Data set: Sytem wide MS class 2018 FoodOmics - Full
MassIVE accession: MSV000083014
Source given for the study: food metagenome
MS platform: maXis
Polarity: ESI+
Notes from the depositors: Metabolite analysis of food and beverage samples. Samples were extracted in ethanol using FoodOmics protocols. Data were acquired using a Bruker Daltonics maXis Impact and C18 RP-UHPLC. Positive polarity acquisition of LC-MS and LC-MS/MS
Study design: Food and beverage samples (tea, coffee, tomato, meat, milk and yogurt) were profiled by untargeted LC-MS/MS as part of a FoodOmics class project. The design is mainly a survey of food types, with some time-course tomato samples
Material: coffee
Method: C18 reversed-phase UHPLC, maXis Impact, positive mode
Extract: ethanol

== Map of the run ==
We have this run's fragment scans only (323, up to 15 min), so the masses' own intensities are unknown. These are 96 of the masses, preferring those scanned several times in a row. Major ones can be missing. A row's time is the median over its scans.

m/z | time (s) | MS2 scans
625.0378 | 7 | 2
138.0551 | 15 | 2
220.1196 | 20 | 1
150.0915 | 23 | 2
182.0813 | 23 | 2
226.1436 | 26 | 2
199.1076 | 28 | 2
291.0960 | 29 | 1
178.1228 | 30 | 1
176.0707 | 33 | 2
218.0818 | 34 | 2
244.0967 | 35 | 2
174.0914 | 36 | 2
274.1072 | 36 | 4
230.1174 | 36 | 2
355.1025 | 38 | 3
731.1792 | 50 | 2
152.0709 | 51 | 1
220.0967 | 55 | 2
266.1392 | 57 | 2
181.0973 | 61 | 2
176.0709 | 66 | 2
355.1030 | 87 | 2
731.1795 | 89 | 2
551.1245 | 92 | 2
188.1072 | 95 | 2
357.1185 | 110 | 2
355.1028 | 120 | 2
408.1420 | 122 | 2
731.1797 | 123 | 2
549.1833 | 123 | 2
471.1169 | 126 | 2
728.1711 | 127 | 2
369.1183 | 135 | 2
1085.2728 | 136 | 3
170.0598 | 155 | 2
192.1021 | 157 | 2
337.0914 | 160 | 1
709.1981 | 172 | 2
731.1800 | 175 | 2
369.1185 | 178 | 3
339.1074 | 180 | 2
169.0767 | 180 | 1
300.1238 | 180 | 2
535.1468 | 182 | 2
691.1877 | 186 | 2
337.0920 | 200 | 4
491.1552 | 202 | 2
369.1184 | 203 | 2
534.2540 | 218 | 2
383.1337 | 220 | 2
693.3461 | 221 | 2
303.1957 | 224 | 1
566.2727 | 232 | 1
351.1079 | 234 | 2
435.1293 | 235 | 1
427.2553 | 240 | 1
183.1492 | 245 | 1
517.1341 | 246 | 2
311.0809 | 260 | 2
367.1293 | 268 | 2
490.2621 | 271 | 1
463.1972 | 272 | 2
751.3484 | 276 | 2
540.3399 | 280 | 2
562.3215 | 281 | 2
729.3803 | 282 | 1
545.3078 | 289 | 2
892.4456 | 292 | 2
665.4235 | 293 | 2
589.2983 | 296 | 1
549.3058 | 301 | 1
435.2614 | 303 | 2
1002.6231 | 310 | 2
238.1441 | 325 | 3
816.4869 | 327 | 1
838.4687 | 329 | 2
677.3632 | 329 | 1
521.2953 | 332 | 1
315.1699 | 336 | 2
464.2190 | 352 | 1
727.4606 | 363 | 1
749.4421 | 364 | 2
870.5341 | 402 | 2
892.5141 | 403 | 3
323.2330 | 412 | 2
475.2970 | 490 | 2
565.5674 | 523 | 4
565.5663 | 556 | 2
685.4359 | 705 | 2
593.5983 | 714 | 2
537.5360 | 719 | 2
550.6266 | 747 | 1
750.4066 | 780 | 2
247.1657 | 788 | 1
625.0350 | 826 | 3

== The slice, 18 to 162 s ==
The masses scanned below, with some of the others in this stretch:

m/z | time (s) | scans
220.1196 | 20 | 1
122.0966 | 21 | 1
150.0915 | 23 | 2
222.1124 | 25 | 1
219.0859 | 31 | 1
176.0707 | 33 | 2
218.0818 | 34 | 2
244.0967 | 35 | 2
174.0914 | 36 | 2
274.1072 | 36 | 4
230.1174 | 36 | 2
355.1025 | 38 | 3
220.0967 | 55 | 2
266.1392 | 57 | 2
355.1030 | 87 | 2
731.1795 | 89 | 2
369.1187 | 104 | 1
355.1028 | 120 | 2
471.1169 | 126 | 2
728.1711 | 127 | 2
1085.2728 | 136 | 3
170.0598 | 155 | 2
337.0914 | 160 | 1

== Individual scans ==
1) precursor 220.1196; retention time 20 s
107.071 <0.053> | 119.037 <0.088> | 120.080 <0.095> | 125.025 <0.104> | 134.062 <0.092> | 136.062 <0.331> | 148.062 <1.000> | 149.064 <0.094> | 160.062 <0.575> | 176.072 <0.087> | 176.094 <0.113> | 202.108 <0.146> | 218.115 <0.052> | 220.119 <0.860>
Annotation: [M+H]+ of C10H13N5O; best candidate, uncertain: Zeatin, CC(=CCNc1nc[nH]c2ncnc1-2)CO. Likely class: Imidazopyrimidines.
Candidates for C10H13N5O [M+H]+, with the chance of each: Zeatin, CC(=CCNc1nc[nH]c2ncnc1-2)CO, p=50%; CC1(C)OC1CNc1ncnc2nc[nH]c12 (in silico), p=7%; 3-ethyl-1-(7H-purin-6-yl)azetidin-3-ol, CCC1(O)CN(c2ncnc3nc[nH]c23)C1, p=4%; something else, p=39%
Annotated peaks: 136.062 C5H6N5+ loss of C5H8O; 148.062 C6H6N5+ loss of C4H8O; 160.062 C7H6N5+ loss of C3H8O

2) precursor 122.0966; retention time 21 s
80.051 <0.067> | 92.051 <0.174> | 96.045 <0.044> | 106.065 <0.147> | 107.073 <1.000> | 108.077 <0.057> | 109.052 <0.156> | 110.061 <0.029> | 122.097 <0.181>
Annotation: Ion formula probably C8H12N+. The call may need more than this one scan.
Annotated peaks: 106.065 C7H8N+ loss of CH4; 107.073 C7H9N+•; 122.097 C8H12N+ (precursor)

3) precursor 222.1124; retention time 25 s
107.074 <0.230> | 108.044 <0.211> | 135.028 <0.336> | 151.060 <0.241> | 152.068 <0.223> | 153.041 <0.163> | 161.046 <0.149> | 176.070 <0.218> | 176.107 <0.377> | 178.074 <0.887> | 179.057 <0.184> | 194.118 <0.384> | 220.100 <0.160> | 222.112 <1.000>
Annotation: Composition C12H16NO3+; not identified further. This scan alone may not settle the call.

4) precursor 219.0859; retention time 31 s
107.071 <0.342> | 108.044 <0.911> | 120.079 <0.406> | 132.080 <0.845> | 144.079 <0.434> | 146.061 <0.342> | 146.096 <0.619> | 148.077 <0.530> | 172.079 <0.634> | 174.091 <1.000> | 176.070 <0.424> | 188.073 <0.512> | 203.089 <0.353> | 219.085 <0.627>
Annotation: Small ions: 108.044 C6H6NO+.

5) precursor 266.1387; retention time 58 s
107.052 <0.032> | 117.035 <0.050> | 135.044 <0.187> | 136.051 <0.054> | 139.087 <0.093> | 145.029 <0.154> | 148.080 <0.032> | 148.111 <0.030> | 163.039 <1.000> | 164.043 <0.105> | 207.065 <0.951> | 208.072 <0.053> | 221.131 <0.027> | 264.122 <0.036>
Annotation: [M]+ of C14H20NO4; best candidate, uncertain: Caffeoylcholine, C[N+](C)(C)CCOC(=O)C=Cc1ccc(O)c(O)c1. Likely class: Cinnamic acids and derivatives.
Candidates for C14H20NO4 [M]+, with the chance of each: Caffeoylcholine, C[N+](C)(C)CCOC(=O)C=Cc1ccc(O)c(O)c1, p=69%; something else, p=31%
Annotated peaks: 117.035 C8H5O+ loss of C6H15NO3; 135.044 C8H7O2+ loss of C6H13NO2; 145.029 C9H5O2+; 163.039 C9H7O3+ loss of C5H13NO; 207.065 C11H11O4+ loss of C3H9N

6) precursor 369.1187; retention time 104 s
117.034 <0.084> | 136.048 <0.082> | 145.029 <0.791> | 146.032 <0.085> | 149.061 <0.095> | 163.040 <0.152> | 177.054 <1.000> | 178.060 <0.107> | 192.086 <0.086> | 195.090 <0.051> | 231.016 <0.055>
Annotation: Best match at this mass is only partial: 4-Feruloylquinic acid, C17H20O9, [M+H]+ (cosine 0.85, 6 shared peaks).

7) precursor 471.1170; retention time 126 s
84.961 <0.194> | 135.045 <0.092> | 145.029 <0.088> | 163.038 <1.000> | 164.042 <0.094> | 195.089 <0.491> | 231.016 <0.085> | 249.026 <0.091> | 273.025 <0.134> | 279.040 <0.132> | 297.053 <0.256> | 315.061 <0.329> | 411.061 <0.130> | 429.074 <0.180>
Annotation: Unassigned.

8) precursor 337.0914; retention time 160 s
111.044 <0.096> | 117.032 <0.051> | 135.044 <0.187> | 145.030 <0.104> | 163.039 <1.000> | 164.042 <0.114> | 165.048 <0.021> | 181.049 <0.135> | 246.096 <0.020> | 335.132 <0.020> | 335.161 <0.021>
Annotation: Ion formula probably C16H17O8+. Another ion of the same compound would help confirm this.
Annotated peaks: 111.044 C6H7O2+; 135.044 C8H7O2+; 163.039 C9H7O3+ loss of C7H10O5; 181.049 C9H9O4+ loss of C7H8O4

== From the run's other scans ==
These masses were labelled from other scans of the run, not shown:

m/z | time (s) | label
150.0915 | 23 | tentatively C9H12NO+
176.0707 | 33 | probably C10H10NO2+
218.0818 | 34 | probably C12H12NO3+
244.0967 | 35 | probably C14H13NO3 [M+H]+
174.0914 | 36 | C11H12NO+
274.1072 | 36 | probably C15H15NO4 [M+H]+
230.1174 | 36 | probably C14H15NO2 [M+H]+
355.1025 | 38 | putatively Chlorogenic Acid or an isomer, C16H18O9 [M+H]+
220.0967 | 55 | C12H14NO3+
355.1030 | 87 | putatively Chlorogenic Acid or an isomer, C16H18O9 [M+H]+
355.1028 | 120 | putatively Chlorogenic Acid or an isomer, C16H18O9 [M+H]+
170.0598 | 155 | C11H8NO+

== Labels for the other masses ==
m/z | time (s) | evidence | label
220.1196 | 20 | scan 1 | tentatively Zeatin, C10H13N5O [M+H]+
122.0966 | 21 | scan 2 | tentatively C8H12N+
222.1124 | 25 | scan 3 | probably C12H16NO3+
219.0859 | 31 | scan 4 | not assigned
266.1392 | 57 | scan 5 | tentatively Caffeoylcholine, C14H20NO4 [M]+
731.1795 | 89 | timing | probably [2M+Na]+ of the molecule that gives 355.1030 (putatively Chlorogenic Acid or an isomer)
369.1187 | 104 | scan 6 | not assigned
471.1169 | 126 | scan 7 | not assigned
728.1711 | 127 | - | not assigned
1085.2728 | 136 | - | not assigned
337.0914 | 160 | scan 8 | tentatively C16H17O8+

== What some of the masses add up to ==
- At 87 s, 2 masses probably come from one molecule, putatively Chlorogenic Acid or an isomer (C16H18O9): 355.1030 [M+H]+ and 731.1795 [2M+Na]+.